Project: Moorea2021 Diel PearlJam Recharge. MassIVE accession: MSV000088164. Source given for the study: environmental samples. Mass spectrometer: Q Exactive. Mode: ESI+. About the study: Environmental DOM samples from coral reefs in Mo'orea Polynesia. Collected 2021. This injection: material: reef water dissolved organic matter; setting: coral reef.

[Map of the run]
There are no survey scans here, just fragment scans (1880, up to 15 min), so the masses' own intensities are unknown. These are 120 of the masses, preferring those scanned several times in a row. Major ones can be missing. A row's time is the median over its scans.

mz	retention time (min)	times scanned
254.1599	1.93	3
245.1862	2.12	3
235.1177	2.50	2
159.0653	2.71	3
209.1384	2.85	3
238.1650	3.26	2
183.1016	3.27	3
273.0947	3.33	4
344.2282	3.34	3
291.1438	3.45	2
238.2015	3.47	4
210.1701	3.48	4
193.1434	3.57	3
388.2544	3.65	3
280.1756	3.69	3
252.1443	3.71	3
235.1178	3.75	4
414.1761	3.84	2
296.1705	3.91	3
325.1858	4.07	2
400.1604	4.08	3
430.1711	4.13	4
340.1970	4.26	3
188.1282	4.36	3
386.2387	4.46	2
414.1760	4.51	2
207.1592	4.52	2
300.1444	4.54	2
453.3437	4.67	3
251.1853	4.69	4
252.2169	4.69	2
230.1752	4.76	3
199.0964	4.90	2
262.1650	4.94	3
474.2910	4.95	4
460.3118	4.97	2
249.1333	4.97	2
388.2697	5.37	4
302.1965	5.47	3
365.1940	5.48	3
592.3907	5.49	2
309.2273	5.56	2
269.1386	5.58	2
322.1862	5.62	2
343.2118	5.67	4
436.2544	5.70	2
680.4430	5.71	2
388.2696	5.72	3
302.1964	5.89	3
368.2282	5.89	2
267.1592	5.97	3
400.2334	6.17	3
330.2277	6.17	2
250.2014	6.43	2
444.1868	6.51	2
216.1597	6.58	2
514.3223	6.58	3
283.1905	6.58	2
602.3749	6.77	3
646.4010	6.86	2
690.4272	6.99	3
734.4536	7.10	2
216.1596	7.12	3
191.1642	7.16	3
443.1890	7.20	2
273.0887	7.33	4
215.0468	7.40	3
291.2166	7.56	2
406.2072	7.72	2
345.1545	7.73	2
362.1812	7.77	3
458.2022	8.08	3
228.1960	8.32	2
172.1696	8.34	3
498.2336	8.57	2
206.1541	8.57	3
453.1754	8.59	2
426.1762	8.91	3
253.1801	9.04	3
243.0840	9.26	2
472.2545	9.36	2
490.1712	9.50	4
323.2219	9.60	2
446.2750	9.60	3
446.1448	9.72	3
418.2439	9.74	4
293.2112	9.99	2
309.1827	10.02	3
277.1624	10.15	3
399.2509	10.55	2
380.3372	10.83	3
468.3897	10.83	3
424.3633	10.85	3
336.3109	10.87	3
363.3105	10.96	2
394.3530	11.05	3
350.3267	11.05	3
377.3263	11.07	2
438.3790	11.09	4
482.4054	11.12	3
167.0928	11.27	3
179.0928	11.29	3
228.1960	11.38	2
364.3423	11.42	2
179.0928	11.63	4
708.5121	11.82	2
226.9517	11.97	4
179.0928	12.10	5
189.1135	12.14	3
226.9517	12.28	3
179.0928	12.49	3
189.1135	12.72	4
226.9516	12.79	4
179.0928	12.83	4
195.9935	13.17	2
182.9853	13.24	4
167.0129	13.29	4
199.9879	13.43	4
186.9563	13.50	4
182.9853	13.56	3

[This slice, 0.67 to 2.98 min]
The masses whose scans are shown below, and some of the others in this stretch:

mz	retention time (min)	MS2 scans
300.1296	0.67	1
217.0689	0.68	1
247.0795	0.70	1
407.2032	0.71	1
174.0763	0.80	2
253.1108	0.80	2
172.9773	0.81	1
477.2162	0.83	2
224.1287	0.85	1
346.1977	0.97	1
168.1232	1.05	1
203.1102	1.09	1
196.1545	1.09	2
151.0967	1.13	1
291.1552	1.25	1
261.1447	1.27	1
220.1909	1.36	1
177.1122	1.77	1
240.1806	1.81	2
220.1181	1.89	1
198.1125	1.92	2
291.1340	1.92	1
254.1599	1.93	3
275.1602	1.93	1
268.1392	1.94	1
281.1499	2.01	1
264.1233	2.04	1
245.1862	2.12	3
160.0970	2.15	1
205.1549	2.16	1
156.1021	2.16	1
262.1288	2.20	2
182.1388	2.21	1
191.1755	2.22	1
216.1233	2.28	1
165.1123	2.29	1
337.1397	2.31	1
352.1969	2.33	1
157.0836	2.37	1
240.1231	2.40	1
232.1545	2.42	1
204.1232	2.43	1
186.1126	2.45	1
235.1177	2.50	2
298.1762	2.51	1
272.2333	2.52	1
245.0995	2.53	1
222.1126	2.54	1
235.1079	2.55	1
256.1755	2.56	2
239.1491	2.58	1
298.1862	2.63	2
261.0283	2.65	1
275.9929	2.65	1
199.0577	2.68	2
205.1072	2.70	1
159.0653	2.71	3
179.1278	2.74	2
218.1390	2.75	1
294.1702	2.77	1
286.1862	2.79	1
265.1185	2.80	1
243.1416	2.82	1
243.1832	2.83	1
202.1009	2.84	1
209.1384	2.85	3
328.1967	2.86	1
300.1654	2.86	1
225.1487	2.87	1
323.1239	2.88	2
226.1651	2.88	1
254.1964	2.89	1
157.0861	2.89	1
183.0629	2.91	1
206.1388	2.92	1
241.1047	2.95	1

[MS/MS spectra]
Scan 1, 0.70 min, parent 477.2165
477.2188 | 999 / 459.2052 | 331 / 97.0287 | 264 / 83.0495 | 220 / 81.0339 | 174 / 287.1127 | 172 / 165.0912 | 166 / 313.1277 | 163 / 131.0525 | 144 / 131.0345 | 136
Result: Losses from the precursor: H2O to 459.2052. By mass alone: 97.0287 C5H5O2+, 83.0495 C5H7O+, 81.0339 C5H5O+. Formula candidates: C17H34N4NaO10+ 0.46.

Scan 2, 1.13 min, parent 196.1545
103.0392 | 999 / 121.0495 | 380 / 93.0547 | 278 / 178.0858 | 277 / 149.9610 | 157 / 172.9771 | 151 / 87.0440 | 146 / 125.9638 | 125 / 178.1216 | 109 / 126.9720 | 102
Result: [M+NH4]+ of C8H18O4; a weak lead is 2-[2-(2-Ethoxyethoxy)ethoxy]ethanol, CCOCCOCCOCCO or something close to it. This scan alone may not settle the call.
Ranked candidates for C8H18O4 [M+NH4]+:
  2-[2-(2-Ethoxyethoxy)ethoxy]ethanol, CCOCCOCCOCCO: 0.27
  not listed: 0.73
Peak assignments:
  87.0440 C4H7O2+
  93.0547 C3H9O3+
  103.0392 C4H7O3+

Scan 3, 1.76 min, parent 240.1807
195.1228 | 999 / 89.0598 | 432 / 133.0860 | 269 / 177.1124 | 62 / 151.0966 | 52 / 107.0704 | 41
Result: Likely 3,6,9,12-Tetraoxatetradecan-1-ol, CCOCCOCCOCCOCCO (C10H22O5, [M+NH4]+). Likely class: Organooxygen compounds.
Ranked candidates for C10H22O5 [M+NH4]+:
  3,6,9,12-Tetraoxatetradecan-1-ol, CCOCCOCCOCCOCCO: 0.73
  not listed: 0.27
Peak assignments:
  89.0598 C4H9O2+
  107.0704 C4H11O3+ from *OCCOCCO
  151.0966 C6H15O4+ from *OCCOCCOCCO
  177.1124 C8H17O4+
  195.1228 C8H19O5+ (loss of C2H7N)

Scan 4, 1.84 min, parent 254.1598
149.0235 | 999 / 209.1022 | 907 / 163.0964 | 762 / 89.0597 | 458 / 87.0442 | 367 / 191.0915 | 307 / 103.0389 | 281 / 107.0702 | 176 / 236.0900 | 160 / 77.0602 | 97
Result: Tentative composition C10H24NO6+.
Peak assignments:
  77.0602 C3H9O2+
  87.0442 C4H7O2+
  89.0597 C4H9O2+
  103.0389 C4H7O3+
  107.0702 C4H11O3+
  163.0964 C7H15O4+ (loss of C3H9NO2)
  191.0915 C8H15O5+
  209.1022 C8H17O6+ (loss of C2H7N)

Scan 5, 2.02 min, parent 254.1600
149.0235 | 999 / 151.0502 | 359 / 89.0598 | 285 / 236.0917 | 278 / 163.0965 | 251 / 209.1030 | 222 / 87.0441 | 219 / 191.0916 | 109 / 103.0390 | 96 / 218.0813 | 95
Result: Tentative composition C10H24NO6+.

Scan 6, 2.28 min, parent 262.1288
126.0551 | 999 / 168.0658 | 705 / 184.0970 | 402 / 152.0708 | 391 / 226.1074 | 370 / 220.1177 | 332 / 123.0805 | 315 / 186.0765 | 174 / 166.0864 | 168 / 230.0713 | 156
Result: Ion C11H20NO6+, likely [M+H]+ of C11H19NO6; structure open.
Peak assignments:
  123.0805 C8H11O+
  126.0551 C6H8NO2+
  152.0708 C8H10NO2+
  166.0864 C9H12NO2+
  168.0658 C8H10NO3+
  184.0970 C9H14NO3+ (loss of C2H6O3)
  186.0765 C8H12NO4+ (loss of C3H8O2)
  220.1177 C9H18NO5+ (loss of C2H2O)
  226.1074 C11H16NO4+ (loss of 2 H2O)

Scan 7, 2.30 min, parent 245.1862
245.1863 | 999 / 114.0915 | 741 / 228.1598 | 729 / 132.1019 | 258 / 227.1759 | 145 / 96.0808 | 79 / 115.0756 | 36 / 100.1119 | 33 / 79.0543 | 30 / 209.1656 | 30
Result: Likely N-(6-aminohexanoyl)-6-aminohexanoic acid, NCCCCCC(=O)NCCCCCC(=O)O (C12H24N2O3, [M+H]+). Likely class: Fatty Acyls.
Ranked candidates for C12H24N2O3 [M+H]+:
  N-(6-aminohexanoyl)-6-aminohexanoic acid, NCCCCCC(=O)NCCCCCC(=O)O: 0.74
  not listed: 0.26
Peak assignments:
  79.0543 C6H7+
  96.0808 C6H10N+
  100.1119 C6H14N+
  114.0915 C6H12NO+ from *C(=O)CCCCCN
  115.0756 C6H11O2+ from *CCCCCC(=O)O
  132.1019 C6H14NO2+ from *NCCCCCC(=O)O
  209.1656 C12H21N2O+ (loss of 2 H2O)
  227.1759 C12H23N2O2+ (loss of H2O)
  228.1598 C12H22NO3+ (loss of NH3)
  245.1863 C12H25N2O3+ (precursor)

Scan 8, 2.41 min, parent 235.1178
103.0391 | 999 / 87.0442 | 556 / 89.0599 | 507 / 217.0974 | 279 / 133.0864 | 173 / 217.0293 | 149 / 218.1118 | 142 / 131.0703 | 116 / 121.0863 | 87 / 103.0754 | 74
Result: Ion C10H19O6+, likely [M+H]+ of C10H18O6; structure open.
Peak assignments:
  87.0442 C4H7O2+
  89.0599 C4H9O2+
  103.0391 C4H7O3+
  103.0754 C5H11O2+
  121.0863 C5H13O3+
  131.0703 C6H11O3+
  133.0864 C6H13O3+

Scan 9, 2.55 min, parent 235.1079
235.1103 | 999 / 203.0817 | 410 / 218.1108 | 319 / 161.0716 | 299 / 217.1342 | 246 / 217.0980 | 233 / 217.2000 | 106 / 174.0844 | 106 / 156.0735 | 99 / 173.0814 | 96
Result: Ion C12H15N2O3+, likely [M+H]+ of C12H14N2O3; structure open.
Ranked candidates for C12H14N2O3 [M+H]+:
  Diproqualone, Cc1nc2ccccc2c(=O)n1CC(O)CO: 0.39
  not listed: 0.61
Peak assignments:
  161.0716 C9H9N2O+ (loss of C3H6O2)
  203.0817 C11H11N2O2+ (loss of CH4O)
  217.0980 C12H13N2O2+ (loss of H2O)
  235.1103 C12H15N2O3+ (precursor)

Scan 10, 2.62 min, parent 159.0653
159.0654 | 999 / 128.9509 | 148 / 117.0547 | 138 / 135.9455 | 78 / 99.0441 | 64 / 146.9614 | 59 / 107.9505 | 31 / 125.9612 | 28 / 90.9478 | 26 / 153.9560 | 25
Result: The ion is C7H11O4+. This scan alone may not settle the call.

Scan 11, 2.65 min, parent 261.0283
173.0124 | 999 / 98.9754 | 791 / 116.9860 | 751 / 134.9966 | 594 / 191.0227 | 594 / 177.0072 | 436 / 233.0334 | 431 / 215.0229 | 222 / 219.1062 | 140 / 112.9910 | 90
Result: Probably not a sample metabolite as such: calcium adduct ion, CaC8H13O7+.

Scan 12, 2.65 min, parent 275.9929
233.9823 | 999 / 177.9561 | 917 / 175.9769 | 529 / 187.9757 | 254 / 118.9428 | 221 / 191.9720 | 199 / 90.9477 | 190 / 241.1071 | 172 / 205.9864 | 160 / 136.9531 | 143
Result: Likely inorganic or metal-containing ion.

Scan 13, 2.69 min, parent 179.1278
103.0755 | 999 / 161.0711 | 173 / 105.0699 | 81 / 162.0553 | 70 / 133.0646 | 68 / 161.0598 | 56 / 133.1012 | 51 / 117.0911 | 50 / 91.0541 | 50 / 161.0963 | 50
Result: Ion C8H19O4+, likely [M+H]+ of C8H18O4; structure open.
Ranked candidates for C8H18O4 [M+H]+:
  2-(2-(2-ethoxyethoxy)ethoxy)ethanol, COCCOCCOCCOC: 0.13
  3-[3-(2-hydroxyethoxy)propoxy]propan-1-ol, OCCCOCCCOCCO: 0.04
  not listed: 0.83
Peak assignments:
  91.0541 C7H7+
  103.0755 C5H11O2+ (loss of C3H8O2)
  117.0911 C6H13O2+ (loss of C2H6O2)

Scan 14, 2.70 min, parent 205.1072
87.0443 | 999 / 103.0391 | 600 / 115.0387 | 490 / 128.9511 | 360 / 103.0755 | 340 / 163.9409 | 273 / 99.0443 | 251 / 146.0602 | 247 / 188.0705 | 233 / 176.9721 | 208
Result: Tentative composition C9H17O5+.
Ranked candidates for C9H16O5 [M+H]+:
  ethyl 2-(2-ethoxy-2-oxoethoxy)propanoate, CCOC(=O)COC(C)C(=O)OCC: 0.10
  diethyl 2-ethoxymalonate, CCOC(=O)C(OCC)C(=O)OCC: 0.05
  not listed: 0.85
Peak assignments:
  87.0443 C4H7O2+
  99.0443 C5H7O2+
  103.0391 C4H7O3+
  103.0755 C5H11O2+
  115.0387 C5H7O3+ (loss of C4H10O2)

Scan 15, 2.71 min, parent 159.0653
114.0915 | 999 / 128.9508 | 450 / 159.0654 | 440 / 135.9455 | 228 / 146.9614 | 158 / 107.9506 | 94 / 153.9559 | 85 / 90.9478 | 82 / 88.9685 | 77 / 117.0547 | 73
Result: The ion is C7H11O4+. This scan alone may not settle the call. Some main peaks are unassigned, so the spectrum may be mixed.

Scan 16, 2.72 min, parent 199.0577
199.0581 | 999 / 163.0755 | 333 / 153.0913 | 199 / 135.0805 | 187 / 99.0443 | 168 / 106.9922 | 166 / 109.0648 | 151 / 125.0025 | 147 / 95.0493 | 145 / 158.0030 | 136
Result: The ion is C7H12NaO5+. Another ion of the same compound would help confirm this.

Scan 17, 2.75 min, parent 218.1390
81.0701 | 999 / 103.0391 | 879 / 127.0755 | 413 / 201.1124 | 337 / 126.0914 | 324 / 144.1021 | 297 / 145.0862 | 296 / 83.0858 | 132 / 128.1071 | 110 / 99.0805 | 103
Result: The ion is C10H20NO4+.
Peak assignments:
  81.0701 C6H9+
  83.0858 C6H11+
  99.0805 C6H11O+
  103.0391 C4H7O3+
  127.0755 C7H11O2+ (loss of C3H9NO2)
  145.0862 C7H13O3+ (loss of C3H7NO)
  201.1124 C10H17O4+ (loss of NH3)

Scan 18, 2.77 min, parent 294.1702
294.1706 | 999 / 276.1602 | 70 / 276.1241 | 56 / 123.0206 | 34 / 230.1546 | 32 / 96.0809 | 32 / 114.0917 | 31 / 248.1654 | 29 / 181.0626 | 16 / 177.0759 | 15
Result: The ion is C16H24NO4+.
Peak assignments:
  96.0809 C6H10N+
  114.0917 C6H12NO+
  230.1546 C15H20NO+ (loss of CH2O2 + H2O)
  248.1654 C15H22NO2+ (loss of CH2O2)
  276.1602 C16H22NO3+ (loss of H2O)
  294.1706 C16H24NO4+ (precursor)

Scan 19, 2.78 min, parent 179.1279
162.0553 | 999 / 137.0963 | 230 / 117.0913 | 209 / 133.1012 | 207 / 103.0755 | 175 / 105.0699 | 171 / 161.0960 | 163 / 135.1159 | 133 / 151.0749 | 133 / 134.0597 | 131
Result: The ion is C8H19O4+. This scan alone may not settle the call.

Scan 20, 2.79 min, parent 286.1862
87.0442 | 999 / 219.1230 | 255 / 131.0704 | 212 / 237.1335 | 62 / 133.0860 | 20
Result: Ion C11H28NO7+, likely [M+NH4]+ of C11H24O7; structure open.
Ranked candidates for C11H24O7 [M+NH4]+:
  COC(O)COCCOCCOCCOCCO: 0.15
  not listed: 0.85
Peak assignments:
  87.0442 C4H7O2+
  131.0704 C6H11O3+
  219.1230 C10H19O5+
  237.1335 C10H21O6+

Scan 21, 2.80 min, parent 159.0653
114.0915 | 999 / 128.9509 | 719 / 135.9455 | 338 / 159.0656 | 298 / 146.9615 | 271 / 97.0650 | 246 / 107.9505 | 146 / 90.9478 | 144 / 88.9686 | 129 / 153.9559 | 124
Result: Tentative composition C7H11O4+. This scan alone may not settle the call. Some main peaks are unassigned, so the spectrum may be mixed.

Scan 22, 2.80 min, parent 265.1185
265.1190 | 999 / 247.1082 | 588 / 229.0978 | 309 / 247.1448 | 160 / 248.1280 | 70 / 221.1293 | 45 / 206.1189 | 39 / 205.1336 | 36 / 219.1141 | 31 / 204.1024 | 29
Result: Ion C13H17N2O4+, likely [M+H]+ of C13H16N2O4; structure open.
Peak assignments:
  204.1024 C12H14NO2+ (loss of CH3NO2)
  221.1293 C12H17N2O2+ (loss of CO2)
  229.0978 C13H13N2O2+ (loss of 2 H2O)
  247.1082 C13H15N2O3+ (loss of H2O)
  265.1190 C13H17N2O4+ (precursor)

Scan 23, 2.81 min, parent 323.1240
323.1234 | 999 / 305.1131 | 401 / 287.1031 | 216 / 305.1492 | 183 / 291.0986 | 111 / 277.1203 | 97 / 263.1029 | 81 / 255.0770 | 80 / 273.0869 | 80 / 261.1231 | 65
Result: The ion is C15H19N2O6+.
Peak assignments:
  255.0770 C14H11N2O3+
  261.1231 C14H17N2O3+ (loss of CH2O3)
  263.1029 C13H15N2O4+ (loss of C2H4O2)
  273.0869 C14H13N2O4+
  287.1031 C15H15N2O4+ (loss of 2 H2O)
  291.0986 C14H15N2O5+ (loss of CH4O)
  305.1131 C15H17N2O5+ (loss of H2O)
  323.1234 C15H19N2O6+ (precursor)

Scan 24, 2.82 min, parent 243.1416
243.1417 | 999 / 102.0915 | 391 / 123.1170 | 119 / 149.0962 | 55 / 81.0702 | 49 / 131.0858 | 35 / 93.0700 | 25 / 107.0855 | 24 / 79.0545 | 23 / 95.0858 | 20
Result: By mass alone: 123.1170 C9H15+, 107.0855 C8H11+, 102.0915 C5H12NO+, 95.0858 C7H11+, 93.0700 C7H9+, 81.0702 C6H9+, 79.0545 C6H7+.

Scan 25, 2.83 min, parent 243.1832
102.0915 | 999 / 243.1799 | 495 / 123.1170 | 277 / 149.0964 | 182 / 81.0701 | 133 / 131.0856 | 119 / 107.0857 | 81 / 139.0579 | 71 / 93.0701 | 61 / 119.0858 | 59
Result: By mass alone: 123.1170 C9H15+, 119.0858 C9H11+, 107.0857 C8H11+, 102.0915 C5H12NO+, 93.0701 C7H9+, 81.0701 C6H9+.

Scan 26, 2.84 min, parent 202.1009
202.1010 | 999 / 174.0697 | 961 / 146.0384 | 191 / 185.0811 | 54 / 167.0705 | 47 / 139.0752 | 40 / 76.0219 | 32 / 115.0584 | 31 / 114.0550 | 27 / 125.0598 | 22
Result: Ion C8H16N3OS+, likely [M+H]+ of C8H15N3OS; structure open. This scan alone may not settle the call.
Peak assignments:
  146.0384 C4H8N3OS+ (loss of C4H8)
  174.0697 C6H12N3OS+ (loss of C2H4)
  202.1010 C8H16N3OS+ (precursor)

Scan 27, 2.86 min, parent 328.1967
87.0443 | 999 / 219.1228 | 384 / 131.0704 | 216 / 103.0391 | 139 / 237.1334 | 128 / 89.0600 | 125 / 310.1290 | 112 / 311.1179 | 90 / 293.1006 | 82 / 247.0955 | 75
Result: Ion C13H30NO8+, likely [M+NH4]+ of C13H26O8; structure open.
Peak assignments:
  87.0443 C4H7O2+
  89.0600 C4H9O2+
  103.0391 C4H7O3+
  131.0704 C6H11O3+
  219.1228 C10H19O5+
  237.1334 C10H21O6+ (loss of C3H9NO2)

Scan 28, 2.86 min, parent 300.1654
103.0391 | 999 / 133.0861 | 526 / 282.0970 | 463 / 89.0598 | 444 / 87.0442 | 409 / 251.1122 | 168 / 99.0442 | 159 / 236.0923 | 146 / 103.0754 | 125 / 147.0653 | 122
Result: Tentative composition C11H26NO8+.
Peak assignments:
  87.0442 C4H7O2+
  89.0598 C4H9O2+
  99.0442 C5H7O2+
  103.0391 C4H7O3+
  103.0754 C5H11O2+
  133.0861 C6H13O3+
  147.0653 C6H11O4+
  251.1122 C10H19O7+

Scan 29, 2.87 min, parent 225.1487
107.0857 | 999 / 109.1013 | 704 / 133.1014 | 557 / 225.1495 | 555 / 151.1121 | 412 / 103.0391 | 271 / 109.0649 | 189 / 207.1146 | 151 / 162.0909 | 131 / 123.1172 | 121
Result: The ion is C13H21O3+.
Ranked candidates for C13H20O3 [M+H]+:
  Methyl jasmonate, CCC=CCC1C(=O)CCC1CC(=O)OC: 0.16
  CCOC(=O)C1OC1C1CCC(C)=CC1C: 0.04
  CC1=CC(C)C(C2OCC(C=O)CO2)CC1: 0.03
  not listed: 0.77
Peak assignments:
  103.0391 C4H7O3+
  107.0857 C8H11+
  109.0649 C7H9O+
  109.1013 C8H13+
  123.1172 C9H15+
  133.1014 C10H13+ (loss of C3H8O3)
  151.1121 C10H15O+ (loss of C3H6O2)
  225.1495 C13H21O3+ (precursor)

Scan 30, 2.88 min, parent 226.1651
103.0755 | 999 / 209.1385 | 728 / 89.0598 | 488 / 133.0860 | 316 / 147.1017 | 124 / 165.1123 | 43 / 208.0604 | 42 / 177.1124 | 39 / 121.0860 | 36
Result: Likely COCCOCCOCCOCCO (C9H20O5, [M+NH4]+). Likely class: Organooxygen compounds.
Ranked candidates for C9H20O5 [M+NH4]+:
  COCCOCCOCCOCCO: 0.81
  not listed: 0.19
Peak assignments:
  89.0598 C4H9O2+
  103.0755 C5H11O2+ from *CCOCCOC
  133.0860 C6H13O3+
  147.1017 C7H15O3+ from *CCOCCOCCOC
  165.1123 C7H17O4+ (loss of C2H7NO)
  209.1385 C9H21O5+ (loss of NH3)

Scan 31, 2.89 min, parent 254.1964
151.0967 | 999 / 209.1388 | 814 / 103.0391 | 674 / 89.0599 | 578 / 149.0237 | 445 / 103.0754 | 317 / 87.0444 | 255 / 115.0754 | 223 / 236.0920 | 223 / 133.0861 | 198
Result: Ion C11H28NO5+, likely [M+NH4]+ of C11H24O5; structure open.
Peak assignments:
  87.0444 C4H7O2+
  89.0599 C4H9O2+
  103.0391 C4H7O3+
  103.0754 C5H11O2+
  115.0754 C6H11O2+
  133.0861 C6H13O3+
  151.0967 C6H15O4+
  209.1388 C9H21O5+ (loss of C2H7N)

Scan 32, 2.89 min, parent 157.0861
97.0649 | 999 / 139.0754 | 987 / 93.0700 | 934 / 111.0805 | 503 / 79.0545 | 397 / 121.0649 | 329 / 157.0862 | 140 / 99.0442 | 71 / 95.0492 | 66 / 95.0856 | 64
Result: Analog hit: Terrein | CC=CC1=CC(=O)C(O)C1O | [M+H]+ | delta +2.0157 | +H2. That gives C8H12O3 ([M+H]+). The formula is firmer than the structure.
Peak assignments:
  79.0545 C6H7+ (loss of C2H6O3)
  93.0700 C7H9+ (loss of CH2O2 + H2O)
  95.0492 C6H7O+ (loss of C2H6O2)
  95.0856 C7H11+ (loss of CH2O3)
  97.0649 C6H9O+ (loss of C2H4O2)
  111.0805 C7H11O+ (loss of CH2O2)
  121.0649 C8H9O+ (loss of 2 H2O)
  139.0754 C8H11O2+ (loss of H2O)
  157.0862 C8H13O3+ (precursor)

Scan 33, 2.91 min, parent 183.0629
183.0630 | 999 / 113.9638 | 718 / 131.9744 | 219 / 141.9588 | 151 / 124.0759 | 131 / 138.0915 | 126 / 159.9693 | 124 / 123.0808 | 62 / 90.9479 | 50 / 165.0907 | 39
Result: Tentative composition C7H12NaO4+. This scan alone may not settle the call. Some main peaks are unassigned, so the spectrum may be mixed.

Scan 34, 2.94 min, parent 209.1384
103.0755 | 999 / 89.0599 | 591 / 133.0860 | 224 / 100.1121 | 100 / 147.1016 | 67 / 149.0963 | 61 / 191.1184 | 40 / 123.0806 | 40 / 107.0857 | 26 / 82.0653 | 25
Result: Comes out with scan 30, and together they fit one molecule, C9H20O5, as [M+NH4]+ there and [M+H]+ here. Likely COCCOCCOCCOCCO (C9H20O5, [M+H]+). Likely class: Organooxygen compounds.
Ranked candidates for C9H20O5 [M+H]+:
  COCCOCCOCCOCCO: 0.81
  not listed: 0.19
Peak assignments:
  89.0599 C4H9O2+
  103.0755 C5H11O2+ from *CCOCCOC
  133.0860 C6H13O3+ (loss of C3H8O2)
  147.1016 C7H15O3+ from *CCOCCOCCOC

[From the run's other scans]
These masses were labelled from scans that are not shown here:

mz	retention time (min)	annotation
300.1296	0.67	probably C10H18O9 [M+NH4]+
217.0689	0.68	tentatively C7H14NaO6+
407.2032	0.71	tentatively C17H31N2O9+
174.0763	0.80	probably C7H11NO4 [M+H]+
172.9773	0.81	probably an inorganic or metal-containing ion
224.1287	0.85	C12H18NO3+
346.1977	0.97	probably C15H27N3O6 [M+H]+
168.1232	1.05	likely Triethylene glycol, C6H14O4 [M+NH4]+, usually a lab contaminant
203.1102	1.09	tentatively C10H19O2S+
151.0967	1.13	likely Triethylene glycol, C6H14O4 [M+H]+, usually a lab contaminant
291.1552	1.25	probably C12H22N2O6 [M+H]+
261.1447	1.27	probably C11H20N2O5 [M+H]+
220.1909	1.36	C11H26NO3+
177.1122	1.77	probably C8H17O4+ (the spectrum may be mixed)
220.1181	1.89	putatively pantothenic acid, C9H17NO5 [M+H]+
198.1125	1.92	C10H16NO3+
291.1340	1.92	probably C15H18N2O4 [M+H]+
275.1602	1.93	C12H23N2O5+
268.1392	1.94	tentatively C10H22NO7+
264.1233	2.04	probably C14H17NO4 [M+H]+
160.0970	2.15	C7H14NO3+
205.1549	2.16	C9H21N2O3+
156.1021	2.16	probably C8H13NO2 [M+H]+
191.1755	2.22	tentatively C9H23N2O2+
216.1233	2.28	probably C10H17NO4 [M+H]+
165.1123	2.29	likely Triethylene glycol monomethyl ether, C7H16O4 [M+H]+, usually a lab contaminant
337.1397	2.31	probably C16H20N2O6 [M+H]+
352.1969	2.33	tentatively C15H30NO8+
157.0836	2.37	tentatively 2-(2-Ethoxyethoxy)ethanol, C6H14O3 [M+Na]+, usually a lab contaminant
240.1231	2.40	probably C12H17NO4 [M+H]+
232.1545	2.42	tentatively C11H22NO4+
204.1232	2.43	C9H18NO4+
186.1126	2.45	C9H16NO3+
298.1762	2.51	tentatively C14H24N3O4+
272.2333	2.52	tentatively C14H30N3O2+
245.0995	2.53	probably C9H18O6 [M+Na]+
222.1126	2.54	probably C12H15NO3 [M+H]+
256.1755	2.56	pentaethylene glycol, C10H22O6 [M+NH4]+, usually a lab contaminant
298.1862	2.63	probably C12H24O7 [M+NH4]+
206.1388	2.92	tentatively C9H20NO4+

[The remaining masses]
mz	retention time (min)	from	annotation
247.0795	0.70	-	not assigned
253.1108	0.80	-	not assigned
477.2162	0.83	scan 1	not assigned
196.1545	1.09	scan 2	tentatively 2-[2-(2-Ethoxyethoxy)ethoxy]ethanol or an isomer, C8H18O4 [M+NH4]+, usually a lab contaminant
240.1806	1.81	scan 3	likely 3,6,9,12-Tetraoxatetradecan-1-ol, C10H22O5 [M+NH4]+, usually a lab contaminant
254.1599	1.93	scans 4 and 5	tentatively C10H24NO6+
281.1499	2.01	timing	probably [M+NH4]+ of the molecule that gives 264.1233 (C14H17NO4)
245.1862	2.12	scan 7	likely N-(6-aminohexanoyl)-6-aminohexanoic acid, C12H24N2O3 [M+H]+, usually a lab contaminant
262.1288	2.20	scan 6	probably C11H19NO6 [M+H]+
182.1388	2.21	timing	probably [M+NH4]+ of the molecule that gives 165.1123 (likely Triethylene glycol monomethyl ether), usually a lab contaminant
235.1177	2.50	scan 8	probably C10H18O6 [M+H]+
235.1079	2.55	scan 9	probably C12H14N2O3 [M+H]+
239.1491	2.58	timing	probably [M+H]+ of the molecule that gives 256.1755 (pentaethylene glycol), usually a lab contaminant
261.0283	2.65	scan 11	probably a calcium adduct ion
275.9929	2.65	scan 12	probably an inorganic or metal-containing ion
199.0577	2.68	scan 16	probably C7H12NaO5+
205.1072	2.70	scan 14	tentatively C9H17O5+
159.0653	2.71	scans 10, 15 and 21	probably C7H11O4+
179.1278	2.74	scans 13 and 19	probably C8H18O4 [M+H]+
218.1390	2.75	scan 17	C10H20NO4+
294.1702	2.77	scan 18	C16H24NO4+
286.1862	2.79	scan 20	probably C11H24O7 [M+NH4]+
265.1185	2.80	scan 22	probably C13H16N2O4 [M+H]+
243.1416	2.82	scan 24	not assigned
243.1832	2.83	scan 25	not assigned
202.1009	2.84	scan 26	probably C8H15N3OS [M+H]+
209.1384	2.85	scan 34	likely COCCOCCOCCOCCO, C9H20O5 [M+H]+, usually a lab contaminant
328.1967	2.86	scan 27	probably C13H26O8 [M+NH4]+
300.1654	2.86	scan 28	tentatively C11H26NO8+
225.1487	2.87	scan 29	C13H21O3+
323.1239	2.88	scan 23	C15H19N2O6+
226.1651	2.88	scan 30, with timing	probably [M+NH4]+ of the molecule that gives 209.1384 (likely COCCOCCOCCOCCO), usually a lab contaminant
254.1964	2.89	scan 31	probably C11H24O5 [M+NH4]+
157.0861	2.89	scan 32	probably C8H12O3 [M+H]+
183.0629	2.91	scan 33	tentatively C7H12NaO4+ (the spectrum may be mixed)
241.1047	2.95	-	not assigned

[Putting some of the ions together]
- At 2.04 min, 2 masses probably come from one molecule, C14H17NO4: 264.1233 [M+H]+ and 281.1499 [M+NH4]+.
- At 2.29 min, 2 masses probably come from one molecule, likely Triethylene glycol monomethyl ether (C7H16O4), usually a lab contaminant: 165.1123 [M+H]+ and 182.1388 [M+NH4]+.
- At 2.56 min, 2 masses probably come from one molecule, pentaethylene glycol (C10H22O6), usually a lab contaminant: 256.1755 [M+NH4]+ and 239.1491 [M+H]+.
- At 2.85 min, 2 masses probably come from one molecule, likely COCCOCCOCCOCCO (C9H20O5), usually a lab contaminant: 209.1384 [M+H]+ and 226.1651 [M+NH4]+.